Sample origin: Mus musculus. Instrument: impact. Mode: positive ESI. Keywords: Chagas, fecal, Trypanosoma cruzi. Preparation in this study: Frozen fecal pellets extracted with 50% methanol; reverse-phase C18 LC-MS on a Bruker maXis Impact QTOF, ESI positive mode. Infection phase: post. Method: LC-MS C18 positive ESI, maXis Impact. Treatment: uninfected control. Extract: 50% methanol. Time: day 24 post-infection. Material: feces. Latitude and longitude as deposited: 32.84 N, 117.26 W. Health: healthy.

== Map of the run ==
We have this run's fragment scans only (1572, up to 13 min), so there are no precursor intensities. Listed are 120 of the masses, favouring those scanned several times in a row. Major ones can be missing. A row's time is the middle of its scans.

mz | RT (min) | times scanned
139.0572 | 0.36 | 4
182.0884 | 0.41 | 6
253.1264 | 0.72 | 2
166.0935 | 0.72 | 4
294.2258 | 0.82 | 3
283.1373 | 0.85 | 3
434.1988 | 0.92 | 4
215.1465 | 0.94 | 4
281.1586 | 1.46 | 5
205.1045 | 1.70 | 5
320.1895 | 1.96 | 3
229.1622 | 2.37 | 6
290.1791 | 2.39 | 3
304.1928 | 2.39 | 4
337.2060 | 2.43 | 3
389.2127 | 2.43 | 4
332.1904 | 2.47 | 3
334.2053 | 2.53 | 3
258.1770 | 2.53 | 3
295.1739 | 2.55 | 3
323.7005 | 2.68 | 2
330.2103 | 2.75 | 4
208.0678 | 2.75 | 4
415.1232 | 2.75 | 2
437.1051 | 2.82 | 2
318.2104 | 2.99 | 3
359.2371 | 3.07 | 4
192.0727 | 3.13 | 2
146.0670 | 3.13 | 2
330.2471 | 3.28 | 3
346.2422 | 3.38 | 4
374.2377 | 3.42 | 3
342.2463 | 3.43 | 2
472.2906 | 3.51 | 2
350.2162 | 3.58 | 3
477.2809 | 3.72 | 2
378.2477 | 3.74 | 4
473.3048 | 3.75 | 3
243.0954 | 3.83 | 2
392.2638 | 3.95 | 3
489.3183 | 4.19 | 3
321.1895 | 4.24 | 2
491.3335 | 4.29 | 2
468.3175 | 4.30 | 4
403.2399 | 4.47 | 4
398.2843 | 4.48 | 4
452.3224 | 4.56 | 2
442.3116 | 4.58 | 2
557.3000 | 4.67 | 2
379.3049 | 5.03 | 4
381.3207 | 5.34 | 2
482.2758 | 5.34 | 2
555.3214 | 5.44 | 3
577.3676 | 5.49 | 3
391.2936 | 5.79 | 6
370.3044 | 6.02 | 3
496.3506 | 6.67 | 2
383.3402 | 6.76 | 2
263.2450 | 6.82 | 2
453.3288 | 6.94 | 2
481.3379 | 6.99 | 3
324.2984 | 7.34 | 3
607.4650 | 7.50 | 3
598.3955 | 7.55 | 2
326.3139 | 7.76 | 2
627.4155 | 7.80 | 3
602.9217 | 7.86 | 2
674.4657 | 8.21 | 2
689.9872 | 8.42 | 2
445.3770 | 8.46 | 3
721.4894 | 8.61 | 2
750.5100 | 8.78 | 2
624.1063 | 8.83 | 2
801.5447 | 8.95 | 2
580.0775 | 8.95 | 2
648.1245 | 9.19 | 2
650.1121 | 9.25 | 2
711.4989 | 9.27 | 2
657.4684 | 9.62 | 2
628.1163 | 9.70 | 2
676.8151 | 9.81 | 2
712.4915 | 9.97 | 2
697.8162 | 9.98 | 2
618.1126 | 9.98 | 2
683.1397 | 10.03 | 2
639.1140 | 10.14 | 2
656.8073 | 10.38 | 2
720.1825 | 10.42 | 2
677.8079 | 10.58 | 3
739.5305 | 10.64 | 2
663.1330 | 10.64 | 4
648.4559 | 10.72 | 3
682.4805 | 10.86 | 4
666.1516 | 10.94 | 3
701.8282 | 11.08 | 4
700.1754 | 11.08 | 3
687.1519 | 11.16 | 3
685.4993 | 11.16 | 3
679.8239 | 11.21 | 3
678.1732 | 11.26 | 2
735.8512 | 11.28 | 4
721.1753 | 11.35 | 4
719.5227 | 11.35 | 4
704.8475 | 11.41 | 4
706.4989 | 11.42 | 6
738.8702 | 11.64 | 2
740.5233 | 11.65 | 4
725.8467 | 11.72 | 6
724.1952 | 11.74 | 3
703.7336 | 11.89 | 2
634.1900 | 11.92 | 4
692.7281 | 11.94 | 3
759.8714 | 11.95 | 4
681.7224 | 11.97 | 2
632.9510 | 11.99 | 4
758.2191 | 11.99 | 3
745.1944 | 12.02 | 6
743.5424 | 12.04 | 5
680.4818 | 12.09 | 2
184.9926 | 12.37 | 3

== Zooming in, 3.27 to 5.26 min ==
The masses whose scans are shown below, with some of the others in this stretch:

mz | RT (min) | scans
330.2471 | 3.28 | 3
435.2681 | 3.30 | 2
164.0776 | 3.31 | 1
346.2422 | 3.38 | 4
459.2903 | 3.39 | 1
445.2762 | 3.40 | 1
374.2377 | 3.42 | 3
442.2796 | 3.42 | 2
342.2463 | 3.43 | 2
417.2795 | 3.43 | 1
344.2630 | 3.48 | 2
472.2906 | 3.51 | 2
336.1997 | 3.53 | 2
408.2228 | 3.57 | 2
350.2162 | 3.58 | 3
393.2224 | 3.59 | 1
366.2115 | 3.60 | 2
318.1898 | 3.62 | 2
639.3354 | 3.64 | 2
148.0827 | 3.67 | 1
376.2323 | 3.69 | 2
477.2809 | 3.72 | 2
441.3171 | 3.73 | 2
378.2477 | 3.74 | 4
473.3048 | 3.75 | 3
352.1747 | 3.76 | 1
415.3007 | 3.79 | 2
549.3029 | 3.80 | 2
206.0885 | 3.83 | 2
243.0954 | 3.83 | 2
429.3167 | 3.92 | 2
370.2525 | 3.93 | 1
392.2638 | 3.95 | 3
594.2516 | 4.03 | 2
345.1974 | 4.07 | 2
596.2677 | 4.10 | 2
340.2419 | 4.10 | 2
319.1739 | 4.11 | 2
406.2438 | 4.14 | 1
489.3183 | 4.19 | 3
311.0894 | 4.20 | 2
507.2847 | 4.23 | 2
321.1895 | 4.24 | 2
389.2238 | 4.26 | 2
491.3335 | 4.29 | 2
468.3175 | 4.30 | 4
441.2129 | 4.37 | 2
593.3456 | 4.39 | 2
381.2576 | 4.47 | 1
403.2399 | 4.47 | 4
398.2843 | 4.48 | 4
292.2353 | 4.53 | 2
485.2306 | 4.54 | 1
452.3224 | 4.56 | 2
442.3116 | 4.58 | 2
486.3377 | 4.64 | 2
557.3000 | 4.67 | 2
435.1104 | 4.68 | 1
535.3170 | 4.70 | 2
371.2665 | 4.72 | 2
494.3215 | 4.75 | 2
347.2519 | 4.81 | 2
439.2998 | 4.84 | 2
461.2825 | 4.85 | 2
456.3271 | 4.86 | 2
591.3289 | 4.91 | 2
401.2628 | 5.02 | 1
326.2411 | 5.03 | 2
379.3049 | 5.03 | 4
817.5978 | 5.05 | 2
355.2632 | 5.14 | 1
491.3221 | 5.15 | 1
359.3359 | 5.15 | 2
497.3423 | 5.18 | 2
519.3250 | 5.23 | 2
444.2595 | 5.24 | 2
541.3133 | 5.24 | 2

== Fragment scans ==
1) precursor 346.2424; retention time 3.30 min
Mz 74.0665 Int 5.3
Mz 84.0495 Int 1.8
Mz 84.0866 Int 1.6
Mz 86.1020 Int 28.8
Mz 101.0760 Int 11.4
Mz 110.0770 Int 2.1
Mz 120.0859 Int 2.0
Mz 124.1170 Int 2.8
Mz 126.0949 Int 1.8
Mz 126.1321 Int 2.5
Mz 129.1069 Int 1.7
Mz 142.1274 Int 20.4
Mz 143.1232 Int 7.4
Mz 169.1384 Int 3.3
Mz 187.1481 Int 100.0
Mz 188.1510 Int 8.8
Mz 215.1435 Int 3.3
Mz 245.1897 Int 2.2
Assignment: Tentative composition C21H32NO3+. This scan alone may not settle the call. Confidence 0.76.
Peak formulas, by exact mass:
187.1481 = C14H19+

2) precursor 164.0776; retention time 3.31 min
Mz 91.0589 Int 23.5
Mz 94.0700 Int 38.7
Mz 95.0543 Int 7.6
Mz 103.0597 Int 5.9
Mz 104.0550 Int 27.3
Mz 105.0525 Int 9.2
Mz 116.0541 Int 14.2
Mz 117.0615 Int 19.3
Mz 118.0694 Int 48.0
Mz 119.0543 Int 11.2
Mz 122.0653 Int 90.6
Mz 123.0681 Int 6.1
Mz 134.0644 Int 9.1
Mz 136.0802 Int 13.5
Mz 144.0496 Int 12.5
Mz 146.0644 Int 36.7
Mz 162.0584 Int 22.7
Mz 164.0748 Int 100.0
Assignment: The ion is C6H14NO2S+. Confidence 0.90.
Peak formulas, by exact mass:
164.0748 = C6H14NO2S+ precursor
146.0644 = C6H12NOS+ (loss of H2O)
136.0802 = C5H14NOS+ (loss of CO)
134.0644 = C5H12NOS+ (loss of CH2O)
122.0653 = C4H12NOS+ (loss of C2H2O)
119.0543 = C5H11OS+ (loss of CH3NO)
118.0694 = C5H12NS+ (loss of CH2O2)
116.0541 = C5H10NS+ (loss of CH4O2)
103.0597 = C5H11S+ (loss of CH3NO2)
91.0589 = C4H11S+ (loss of C2H3NO2)

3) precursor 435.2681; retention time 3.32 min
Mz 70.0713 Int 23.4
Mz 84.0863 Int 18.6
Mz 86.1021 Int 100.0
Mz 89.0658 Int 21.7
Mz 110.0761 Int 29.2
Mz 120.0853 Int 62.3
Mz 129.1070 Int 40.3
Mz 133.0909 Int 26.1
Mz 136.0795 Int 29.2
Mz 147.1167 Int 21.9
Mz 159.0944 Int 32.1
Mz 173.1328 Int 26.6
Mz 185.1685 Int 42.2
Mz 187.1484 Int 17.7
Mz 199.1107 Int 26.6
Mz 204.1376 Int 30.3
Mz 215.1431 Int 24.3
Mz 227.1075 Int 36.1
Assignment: Formula: undetermined. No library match.

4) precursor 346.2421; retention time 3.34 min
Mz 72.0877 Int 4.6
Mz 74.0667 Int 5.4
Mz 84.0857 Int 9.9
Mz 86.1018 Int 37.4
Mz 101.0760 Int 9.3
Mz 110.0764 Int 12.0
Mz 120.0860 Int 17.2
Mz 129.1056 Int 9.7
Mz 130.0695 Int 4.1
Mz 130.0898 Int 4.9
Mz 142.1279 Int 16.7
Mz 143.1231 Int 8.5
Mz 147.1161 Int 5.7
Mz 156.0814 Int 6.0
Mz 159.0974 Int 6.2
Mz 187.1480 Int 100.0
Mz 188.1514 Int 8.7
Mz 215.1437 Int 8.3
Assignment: Tentative composition C21H32NO3+. This scan alone may not settle the call. Confidence 0.66.
Peak formulas, by exact mass:
215.1437 = C15H19O+
187.1480 = C14H19+
156.0814 = C11H10N+

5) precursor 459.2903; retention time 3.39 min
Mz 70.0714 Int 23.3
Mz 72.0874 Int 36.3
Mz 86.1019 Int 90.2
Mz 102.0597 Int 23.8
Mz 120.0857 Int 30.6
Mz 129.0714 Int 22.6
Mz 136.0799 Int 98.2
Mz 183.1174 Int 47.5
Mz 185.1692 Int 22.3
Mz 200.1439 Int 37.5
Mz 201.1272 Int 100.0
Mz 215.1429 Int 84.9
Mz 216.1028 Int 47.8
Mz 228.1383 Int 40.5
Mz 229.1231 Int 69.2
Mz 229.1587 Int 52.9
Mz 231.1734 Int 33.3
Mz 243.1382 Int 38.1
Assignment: Formula: undetermined. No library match.

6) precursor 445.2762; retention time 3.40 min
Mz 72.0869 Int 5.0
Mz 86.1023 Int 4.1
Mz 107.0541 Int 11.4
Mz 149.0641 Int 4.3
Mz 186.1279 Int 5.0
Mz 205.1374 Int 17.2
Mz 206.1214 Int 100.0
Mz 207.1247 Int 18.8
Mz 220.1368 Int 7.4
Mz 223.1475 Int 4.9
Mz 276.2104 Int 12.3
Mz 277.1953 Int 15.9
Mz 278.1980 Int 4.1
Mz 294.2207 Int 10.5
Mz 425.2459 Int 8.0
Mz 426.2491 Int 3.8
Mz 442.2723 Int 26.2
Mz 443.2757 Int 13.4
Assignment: Formula candidates: C22H41N2O5S+, score 0.09. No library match.

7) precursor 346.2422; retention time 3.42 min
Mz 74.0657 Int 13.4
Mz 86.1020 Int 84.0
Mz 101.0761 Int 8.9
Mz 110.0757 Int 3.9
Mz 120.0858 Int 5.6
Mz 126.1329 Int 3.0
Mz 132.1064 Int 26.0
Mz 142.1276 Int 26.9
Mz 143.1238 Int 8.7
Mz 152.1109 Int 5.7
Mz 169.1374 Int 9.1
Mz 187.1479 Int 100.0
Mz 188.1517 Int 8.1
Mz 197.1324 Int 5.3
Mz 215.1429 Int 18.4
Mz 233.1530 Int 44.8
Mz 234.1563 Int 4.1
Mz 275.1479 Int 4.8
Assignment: Tentative composition C21H32NO3+. This scan alone may not settle the call. Confidence 0.53.
Peak formulas, by exact mass:
233.1530 = C15H21O2+
215.1429 = C15H19O+
197.1324 = C15H17+
187.1479 = C14H19+

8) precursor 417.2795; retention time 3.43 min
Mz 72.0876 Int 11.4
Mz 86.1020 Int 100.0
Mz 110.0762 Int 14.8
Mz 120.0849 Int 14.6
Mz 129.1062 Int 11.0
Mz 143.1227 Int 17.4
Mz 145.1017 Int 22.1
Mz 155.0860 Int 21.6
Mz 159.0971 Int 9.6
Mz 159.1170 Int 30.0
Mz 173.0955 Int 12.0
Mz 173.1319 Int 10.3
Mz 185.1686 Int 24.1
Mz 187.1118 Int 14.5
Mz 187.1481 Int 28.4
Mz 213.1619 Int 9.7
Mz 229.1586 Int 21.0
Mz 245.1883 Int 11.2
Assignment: Formula: undetermined. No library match.

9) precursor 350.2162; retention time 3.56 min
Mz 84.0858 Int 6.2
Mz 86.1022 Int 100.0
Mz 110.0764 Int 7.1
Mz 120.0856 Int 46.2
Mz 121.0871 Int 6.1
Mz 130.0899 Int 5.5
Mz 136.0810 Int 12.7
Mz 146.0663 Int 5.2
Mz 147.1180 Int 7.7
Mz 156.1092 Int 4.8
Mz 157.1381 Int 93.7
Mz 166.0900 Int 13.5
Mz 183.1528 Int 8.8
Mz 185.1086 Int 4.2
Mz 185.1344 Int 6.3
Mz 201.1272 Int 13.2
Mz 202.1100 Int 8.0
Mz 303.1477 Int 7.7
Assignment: Tentative composition C20H32NO2S+. This scan alone may not settle the call. Some main peaks are unassigned, so the spectrum may be mixed.

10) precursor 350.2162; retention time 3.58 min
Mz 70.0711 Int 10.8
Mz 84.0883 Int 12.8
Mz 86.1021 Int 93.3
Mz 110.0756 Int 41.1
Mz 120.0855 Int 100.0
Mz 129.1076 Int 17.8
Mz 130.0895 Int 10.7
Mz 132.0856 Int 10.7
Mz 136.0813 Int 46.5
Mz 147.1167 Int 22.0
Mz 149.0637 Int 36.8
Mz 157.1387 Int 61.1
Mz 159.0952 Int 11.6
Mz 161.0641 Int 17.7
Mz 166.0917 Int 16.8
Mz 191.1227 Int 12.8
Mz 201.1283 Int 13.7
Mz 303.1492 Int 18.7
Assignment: Tentative composition C20H32NO2S+. This scan alone may not settle the call. Some main peaks are unassigned, so the spectrum may be mixed.

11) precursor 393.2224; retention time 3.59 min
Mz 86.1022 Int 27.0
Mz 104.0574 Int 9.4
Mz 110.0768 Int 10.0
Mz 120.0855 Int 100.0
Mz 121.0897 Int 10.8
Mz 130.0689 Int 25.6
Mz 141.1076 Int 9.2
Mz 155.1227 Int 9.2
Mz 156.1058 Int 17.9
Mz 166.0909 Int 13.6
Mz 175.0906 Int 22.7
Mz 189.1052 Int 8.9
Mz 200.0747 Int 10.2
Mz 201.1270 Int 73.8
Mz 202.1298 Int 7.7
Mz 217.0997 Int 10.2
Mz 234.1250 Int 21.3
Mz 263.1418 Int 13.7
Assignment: Formula candidates: C21H33N2O3S+, score 0.12. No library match.

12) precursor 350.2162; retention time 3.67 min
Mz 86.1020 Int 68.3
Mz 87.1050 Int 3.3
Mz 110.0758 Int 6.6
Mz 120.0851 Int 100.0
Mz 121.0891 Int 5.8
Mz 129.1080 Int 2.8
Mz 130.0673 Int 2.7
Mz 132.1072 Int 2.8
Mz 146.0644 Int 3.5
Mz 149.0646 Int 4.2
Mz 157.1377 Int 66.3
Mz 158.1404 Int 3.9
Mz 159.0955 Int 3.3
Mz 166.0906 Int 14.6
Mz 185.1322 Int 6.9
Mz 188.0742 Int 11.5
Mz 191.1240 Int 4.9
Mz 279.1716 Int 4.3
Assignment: Tentative composition C20H32NO2S+. This scan alone may not settle the call. Some main peaks are unassigned, so the spectrum may be mixed.

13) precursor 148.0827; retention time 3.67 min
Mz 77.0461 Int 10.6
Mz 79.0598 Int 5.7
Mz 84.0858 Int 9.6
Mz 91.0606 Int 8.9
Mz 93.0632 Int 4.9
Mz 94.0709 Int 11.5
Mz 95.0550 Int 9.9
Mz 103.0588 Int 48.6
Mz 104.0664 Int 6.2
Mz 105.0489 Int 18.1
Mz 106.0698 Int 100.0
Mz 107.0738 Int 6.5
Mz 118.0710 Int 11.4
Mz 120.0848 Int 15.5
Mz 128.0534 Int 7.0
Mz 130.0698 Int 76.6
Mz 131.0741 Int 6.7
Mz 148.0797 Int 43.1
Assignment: Ion C6H14NOS+, likely [M+H]+ of C6H13NOS; structure open. Confidence 0.83.
Peak formulas, by exact mass:
148.0797 = C6H14NOS+ precursor
130.0698 = C6H12NS+ (loss of H2O)
120.0848 = C5H14NS+ (loss of CO)
106.0698 = C4H12NS+ (loss of C2H2O)
103.0588 = C5H11S+ (loss of CH3NO)

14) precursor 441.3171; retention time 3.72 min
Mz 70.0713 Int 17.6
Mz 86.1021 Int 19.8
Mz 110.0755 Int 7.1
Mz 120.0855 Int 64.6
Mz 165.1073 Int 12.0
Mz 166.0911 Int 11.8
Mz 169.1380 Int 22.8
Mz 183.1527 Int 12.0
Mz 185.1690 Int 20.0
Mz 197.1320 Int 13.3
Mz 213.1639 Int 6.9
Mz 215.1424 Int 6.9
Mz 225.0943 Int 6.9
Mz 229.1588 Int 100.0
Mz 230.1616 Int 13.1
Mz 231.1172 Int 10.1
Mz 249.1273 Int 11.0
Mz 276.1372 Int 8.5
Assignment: Formula candidates: C24H45N2O3S+, score 0.17. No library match.

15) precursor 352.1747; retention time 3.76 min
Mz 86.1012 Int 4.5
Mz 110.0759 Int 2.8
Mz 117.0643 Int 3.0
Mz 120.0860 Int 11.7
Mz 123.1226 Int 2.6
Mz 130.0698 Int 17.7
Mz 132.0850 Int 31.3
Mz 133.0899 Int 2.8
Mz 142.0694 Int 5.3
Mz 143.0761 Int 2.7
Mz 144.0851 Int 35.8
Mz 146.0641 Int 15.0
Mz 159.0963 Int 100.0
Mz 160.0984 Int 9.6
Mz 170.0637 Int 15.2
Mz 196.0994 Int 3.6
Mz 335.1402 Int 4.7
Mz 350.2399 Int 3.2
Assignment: Formula candidates: C14H30N3O3S2+, score 0.10. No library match.

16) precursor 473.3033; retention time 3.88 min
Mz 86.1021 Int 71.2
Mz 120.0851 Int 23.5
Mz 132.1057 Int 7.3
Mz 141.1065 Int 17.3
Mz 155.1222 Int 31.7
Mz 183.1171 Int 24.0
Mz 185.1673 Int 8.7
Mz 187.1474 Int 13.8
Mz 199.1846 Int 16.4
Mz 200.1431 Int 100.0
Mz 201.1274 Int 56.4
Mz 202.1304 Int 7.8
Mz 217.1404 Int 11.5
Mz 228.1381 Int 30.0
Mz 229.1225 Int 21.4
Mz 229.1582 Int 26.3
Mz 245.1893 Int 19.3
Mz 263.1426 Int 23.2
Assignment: Ion C22H41N4O7+, likely [M+H]+ of C22H40N4O7; structure open. Confidence 0.92.
Peak formulas, by exact mass:
200.1431 = C14H18N+
185.1673 = C10H21N2O+
183.1171 = C14H15+

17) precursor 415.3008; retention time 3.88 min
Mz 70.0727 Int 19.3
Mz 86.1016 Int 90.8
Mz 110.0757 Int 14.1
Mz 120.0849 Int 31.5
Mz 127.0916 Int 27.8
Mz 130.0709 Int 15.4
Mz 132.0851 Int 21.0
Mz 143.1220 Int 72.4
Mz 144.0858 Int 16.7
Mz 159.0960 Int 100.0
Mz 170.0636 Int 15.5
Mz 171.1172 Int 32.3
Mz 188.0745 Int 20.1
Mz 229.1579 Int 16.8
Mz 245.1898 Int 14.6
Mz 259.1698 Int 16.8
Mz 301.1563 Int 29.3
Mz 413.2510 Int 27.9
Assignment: Formula: undetermined. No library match.

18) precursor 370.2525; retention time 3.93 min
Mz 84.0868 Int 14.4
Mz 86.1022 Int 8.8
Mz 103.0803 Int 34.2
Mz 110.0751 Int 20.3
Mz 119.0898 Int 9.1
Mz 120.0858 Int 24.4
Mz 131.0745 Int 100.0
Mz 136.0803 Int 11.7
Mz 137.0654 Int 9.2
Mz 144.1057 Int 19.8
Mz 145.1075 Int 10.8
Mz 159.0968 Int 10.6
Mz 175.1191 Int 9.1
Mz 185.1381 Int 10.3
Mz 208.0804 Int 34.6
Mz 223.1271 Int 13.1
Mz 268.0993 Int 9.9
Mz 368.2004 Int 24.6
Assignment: Formula: undetermined. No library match.

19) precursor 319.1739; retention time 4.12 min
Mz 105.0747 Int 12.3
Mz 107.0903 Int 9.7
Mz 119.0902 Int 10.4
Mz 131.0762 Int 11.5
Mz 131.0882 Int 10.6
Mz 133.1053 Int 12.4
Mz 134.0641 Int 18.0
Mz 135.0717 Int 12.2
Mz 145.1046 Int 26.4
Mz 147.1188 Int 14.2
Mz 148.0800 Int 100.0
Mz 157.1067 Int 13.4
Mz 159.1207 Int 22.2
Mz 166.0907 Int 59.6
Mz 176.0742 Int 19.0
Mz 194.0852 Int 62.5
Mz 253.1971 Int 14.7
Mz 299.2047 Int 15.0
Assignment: Formula: undetermined. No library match.

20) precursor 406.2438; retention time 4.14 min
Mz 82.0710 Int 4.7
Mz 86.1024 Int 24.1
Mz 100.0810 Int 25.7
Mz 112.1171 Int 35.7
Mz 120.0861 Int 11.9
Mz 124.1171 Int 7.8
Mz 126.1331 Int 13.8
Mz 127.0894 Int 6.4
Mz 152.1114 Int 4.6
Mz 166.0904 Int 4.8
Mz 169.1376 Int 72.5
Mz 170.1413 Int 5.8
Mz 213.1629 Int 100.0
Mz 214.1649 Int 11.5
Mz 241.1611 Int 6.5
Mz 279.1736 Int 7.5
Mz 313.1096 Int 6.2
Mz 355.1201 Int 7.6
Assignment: Tentative composition C17H37NNaO8+. This ion alone may not settle the call. Some main peaks are unassigned, so the spectrum may be mixed.

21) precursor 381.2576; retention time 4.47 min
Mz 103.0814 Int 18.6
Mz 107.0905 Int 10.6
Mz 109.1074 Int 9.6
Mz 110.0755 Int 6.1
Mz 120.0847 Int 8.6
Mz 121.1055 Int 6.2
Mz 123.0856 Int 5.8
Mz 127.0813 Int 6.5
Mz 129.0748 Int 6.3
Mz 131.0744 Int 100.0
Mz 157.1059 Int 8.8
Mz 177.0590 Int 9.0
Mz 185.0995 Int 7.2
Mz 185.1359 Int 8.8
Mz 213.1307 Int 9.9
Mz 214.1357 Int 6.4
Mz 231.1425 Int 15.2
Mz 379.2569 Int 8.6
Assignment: Formula candidates: C21H37N2O2S+, score 0.09. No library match.

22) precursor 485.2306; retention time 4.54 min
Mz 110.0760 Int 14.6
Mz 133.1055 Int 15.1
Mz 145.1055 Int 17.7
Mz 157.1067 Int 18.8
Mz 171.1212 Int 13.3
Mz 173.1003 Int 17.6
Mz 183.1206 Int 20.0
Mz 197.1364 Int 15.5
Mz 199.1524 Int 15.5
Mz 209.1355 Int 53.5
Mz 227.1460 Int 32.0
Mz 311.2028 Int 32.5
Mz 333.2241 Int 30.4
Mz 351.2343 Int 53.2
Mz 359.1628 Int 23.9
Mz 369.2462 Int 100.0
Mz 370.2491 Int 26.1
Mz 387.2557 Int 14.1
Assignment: Tentative composition C24H38O8P+. Some main peaks are unassigned, so the spectrum may be mixed.

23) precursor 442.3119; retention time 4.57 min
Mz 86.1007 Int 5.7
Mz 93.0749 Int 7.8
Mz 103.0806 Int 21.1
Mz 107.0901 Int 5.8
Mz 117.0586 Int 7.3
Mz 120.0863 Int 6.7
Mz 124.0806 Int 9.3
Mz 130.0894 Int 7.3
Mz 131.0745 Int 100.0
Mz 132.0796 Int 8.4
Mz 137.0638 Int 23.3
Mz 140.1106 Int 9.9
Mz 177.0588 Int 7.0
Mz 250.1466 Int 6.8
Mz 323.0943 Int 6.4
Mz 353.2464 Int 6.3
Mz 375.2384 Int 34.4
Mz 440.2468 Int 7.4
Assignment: Formula: undetermined. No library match.

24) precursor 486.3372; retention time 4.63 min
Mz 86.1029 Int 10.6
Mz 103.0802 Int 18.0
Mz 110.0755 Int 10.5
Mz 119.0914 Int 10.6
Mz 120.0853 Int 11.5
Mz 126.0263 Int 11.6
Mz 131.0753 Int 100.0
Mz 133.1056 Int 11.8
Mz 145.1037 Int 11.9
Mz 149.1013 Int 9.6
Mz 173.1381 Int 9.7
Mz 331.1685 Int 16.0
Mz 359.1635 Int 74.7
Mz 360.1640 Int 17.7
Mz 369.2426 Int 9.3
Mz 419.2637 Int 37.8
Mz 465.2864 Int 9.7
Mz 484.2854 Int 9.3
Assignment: Formula: undetermined. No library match.

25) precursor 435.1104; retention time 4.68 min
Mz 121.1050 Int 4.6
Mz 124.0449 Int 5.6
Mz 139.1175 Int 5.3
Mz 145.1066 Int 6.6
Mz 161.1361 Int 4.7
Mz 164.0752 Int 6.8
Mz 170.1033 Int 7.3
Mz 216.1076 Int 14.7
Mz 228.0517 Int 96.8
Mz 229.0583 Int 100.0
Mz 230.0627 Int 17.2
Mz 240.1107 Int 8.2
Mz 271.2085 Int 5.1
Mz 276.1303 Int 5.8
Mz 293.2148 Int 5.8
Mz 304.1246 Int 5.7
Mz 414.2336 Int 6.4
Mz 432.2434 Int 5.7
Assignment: Formula candidates: C20H18F3N4O2S+, score 0.36. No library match.

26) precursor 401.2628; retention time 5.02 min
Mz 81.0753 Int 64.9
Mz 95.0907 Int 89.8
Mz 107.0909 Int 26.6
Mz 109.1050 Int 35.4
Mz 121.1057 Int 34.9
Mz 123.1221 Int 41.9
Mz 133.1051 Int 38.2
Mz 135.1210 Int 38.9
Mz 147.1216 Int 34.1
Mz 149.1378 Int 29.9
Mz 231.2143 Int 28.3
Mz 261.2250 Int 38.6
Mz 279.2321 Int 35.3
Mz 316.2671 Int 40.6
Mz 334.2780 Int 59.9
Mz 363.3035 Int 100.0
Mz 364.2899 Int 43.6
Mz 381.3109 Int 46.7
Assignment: Formula: undetermined. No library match.

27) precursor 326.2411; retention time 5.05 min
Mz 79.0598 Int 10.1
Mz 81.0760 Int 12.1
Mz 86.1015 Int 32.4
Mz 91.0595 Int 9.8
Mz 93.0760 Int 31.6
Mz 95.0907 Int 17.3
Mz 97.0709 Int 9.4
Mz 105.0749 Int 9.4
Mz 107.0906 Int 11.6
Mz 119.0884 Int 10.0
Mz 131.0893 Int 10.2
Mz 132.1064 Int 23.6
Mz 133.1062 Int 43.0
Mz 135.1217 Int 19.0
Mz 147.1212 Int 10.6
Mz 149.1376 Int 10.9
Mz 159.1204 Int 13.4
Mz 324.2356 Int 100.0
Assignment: Formula: undetermined. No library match.

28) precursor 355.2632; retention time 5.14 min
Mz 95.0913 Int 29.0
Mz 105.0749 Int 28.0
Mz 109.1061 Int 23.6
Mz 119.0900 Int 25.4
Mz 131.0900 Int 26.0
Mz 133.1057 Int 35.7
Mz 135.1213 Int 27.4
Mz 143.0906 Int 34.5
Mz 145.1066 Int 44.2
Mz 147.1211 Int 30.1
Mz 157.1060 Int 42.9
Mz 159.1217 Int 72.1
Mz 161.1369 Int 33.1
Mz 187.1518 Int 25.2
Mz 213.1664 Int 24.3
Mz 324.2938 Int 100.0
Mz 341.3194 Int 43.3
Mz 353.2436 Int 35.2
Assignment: Tentative composition C24H35O2+. Some main peaks are unassigned, so the spectrum may be mixed.

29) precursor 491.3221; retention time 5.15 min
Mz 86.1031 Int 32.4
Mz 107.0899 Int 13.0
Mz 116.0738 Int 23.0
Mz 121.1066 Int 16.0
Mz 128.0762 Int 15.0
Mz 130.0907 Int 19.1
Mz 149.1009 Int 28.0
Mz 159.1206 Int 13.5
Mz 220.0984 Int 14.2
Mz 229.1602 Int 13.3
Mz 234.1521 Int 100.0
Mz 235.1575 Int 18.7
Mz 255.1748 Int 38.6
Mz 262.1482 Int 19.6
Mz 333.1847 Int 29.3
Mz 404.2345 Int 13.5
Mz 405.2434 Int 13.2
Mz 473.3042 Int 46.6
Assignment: Formula: undetermined. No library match.

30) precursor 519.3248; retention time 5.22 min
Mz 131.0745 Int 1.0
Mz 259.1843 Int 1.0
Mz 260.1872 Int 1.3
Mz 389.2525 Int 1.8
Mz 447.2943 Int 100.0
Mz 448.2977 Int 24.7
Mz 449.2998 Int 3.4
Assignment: Formula candidates: C32H43N2O4+, score 0.18. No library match.

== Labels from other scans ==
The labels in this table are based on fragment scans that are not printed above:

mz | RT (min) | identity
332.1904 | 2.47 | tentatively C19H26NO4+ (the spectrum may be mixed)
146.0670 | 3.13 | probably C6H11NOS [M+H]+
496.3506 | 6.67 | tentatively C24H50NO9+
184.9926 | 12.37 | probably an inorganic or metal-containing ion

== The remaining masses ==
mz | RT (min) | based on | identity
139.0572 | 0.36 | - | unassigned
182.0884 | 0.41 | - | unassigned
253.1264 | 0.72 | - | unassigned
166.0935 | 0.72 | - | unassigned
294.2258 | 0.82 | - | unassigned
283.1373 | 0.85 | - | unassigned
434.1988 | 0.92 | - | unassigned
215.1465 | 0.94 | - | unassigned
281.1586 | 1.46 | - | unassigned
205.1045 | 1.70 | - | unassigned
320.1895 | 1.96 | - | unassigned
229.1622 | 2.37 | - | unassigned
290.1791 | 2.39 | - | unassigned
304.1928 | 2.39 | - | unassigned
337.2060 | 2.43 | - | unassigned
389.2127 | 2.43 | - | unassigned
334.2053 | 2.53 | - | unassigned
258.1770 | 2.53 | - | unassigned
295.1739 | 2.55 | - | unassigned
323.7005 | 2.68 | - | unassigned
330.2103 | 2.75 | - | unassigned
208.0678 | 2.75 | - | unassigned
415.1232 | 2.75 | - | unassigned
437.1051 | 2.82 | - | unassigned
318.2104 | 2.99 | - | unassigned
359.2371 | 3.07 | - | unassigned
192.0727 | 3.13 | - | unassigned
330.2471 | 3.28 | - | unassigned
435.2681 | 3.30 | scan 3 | unassigned
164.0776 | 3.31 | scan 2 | C6H14NO2S+
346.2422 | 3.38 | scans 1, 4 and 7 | tentatively C21H32NO3+
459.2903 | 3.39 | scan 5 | unassigned
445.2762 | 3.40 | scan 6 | unassigned
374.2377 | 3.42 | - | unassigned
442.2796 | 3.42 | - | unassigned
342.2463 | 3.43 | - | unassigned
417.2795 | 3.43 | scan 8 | unassigned
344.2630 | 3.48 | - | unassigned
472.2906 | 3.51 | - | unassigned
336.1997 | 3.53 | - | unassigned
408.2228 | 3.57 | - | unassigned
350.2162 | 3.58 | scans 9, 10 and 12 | tentatively C20H32NO2S+ (the spectrum may be mixed)
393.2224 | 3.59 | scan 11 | unassigned
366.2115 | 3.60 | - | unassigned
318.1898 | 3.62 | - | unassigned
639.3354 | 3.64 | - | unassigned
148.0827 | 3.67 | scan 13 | probably C6H13NOS [M+H]+
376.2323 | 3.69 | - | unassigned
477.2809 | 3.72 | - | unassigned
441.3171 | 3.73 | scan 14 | unassigned
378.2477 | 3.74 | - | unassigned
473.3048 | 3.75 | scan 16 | probably C22H40N4O7 [M+H]+
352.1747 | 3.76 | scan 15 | unassigned
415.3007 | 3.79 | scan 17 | unassigned
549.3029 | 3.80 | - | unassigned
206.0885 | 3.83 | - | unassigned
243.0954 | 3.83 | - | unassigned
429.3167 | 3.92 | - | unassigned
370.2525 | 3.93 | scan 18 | unassigned
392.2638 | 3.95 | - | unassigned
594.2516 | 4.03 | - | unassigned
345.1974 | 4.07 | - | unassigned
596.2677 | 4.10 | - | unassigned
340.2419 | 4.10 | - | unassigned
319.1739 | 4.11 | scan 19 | unassigned
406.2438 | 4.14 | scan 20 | tentatively C17H37NNaO8+ (the spectrum may be mixed)
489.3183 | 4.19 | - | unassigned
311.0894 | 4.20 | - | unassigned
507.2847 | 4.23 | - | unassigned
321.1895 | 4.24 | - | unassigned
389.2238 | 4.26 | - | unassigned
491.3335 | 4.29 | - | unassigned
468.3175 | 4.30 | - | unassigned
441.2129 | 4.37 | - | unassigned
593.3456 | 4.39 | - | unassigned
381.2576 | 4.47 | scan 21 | unassigned
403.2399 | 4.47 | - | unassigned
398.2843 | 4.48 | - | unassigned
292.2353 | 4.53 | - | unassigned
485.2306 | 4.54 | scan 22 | tentatively C24H38O8P+ (the spectrum may be mixed)
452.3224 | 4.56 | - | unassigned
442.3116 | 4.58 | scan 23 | unassigned
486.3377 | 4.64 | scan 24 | unassigned
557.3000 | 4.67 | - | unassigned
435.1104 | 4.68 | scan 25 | unassigned
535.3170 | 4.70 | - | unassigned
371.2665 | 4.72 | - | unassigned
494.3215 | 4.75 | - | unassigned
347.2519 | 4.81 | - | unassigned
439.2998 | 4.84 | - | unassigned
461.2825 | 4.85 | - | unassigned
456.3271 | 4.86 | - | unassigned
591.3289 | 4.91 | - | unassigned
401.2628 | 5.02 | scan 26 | unassigned
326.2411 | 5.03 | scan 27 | unassigned
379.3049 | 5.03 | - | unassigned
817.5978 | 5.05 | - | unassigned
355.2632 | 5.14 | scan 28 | tentatively C24H35O2+ (the spectrum may be mixed)
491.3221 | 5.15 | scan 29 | unassigned
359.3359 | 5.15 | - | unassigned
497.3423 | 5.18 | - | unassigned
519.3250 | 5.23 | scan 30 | unassigned
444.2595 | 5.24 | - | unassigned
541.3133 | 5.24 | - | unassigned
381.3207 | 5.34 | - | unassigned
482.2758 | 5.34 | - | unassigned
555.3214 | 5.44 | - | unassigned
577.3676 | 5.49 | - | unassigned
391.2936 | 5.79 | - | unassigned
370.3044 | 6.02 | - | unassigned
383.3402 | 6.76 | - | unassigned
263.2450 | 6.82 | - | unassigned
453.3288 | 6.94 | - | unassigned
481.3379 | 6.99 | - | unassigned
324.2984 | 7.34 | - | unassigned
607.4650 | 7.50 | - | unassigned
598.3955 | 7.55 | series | likely an ethoxylated polymer, one of a series 44.026 Da apart in neutral mass
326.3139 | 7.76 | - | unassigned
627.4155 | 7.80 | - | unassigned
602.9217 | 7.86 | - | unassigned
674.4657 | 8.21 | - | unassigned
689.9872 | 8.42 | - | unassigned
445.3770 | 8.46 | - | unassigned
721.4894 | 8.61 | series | likely an ethoxylated polymer, one of a series 44.026 Da apart in neutral mass
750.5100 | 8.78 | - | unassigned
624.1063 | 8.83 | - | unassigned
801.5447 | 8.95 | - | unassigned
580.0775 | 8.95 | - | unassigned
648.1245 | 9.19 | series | likely an ethoxylated polymer, one of a series 44.026 Da apart in neutral mass
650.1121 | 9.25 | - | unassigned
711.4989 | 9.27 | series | likely an ethoxylated polymer, one of a series 44.026 Da apart in neutral mass
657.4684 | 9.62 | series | likely an ethoxylated polymer, one of a series 44.026 Da apart in neutral mass
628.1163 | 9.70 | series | likely an ethoxylated polymer, one of a series 44.026 Da apart in neutral mass
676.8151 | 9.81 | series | likely an ethoxylated polymer, one of a series 44.026 Da apart in neutral mass
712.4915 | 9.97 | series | likely an ethoxylated polymer, one of a series 44.026 Da apart in neutral mass
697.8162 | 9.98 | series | likely an ethoxylated polymer, one of a series 44.026 Da apart in neutral mass
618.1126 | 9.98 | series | likely an ethoxylated polymer, one of a series 44.026 Da apart in neutral mass
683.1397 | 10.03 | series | likely an ethoxylated polymer, one of a series 44.026 Da apart in neutral mass
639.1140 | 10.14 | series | likely an ethoxylated polymer, one of a series 44.026 Da apart in neutral mass
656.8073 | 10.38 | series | likely an ethoxylated polymer, one of a series 44.026 Da apart in neutral mass
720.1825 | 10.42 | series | likely an ethoxylated polymer, one of a series 44.026 Da apart in neutral mass
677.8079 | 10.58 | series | likely an ethoxylated polymer, one of a series 44.026 Da apart in neutral mass
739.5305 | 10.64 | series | likely an ethoxylated polymer, one of a series 44.026 Da apart in neutral mass
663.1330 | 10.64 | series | likely an ethoxylated polymer, one of a series 44.026 Da apart in neutral mass
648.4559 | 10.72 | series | likely an ethoxylated polymer, one of a series 44.026 Da apart in neutral mass
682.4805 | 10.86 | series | likely an ethoxylated polymer, one of a series 44.026 Da apart in neutral mass
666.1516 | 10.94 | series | likely an ethoxylated polymer, one of a series 44.026 Da apart in neutral mass
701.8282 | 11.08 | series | likely an ethoxylated polymer, one of a series 44.026 Da apart in neutral mass
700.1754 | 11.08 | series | likely an ethoxylated polymer, one of a series 44.026 Da apart in neutral mass
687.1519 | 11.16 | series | likely an ethoxylated polymer, one of a series 44.026 Da apart in neutral mass
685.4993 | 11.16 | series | likely an ethoxylated polymer, one of a series 44.026 Da apart in neutral mass
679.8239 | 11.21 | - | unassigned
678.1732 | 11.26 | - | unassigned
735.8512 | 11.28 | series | likely an ethoxylated polymer, one of a series 44.026 Da apart in neutral mass
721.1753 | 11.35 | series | likely an ethoxylated polymer, one of a series 44.026 Da apart in neutral mass
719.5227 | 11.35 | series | likely an ethoxylated polymer, one of a series 44.026 Da apart in neutral mass
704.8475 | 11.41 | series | likely an ethoxylated polymer, one of a series 44.026 Da apart in neutral mass
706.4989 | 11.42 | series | likely an ethoxylated polymer, one of a series 44.026 Da apart in neutral mass
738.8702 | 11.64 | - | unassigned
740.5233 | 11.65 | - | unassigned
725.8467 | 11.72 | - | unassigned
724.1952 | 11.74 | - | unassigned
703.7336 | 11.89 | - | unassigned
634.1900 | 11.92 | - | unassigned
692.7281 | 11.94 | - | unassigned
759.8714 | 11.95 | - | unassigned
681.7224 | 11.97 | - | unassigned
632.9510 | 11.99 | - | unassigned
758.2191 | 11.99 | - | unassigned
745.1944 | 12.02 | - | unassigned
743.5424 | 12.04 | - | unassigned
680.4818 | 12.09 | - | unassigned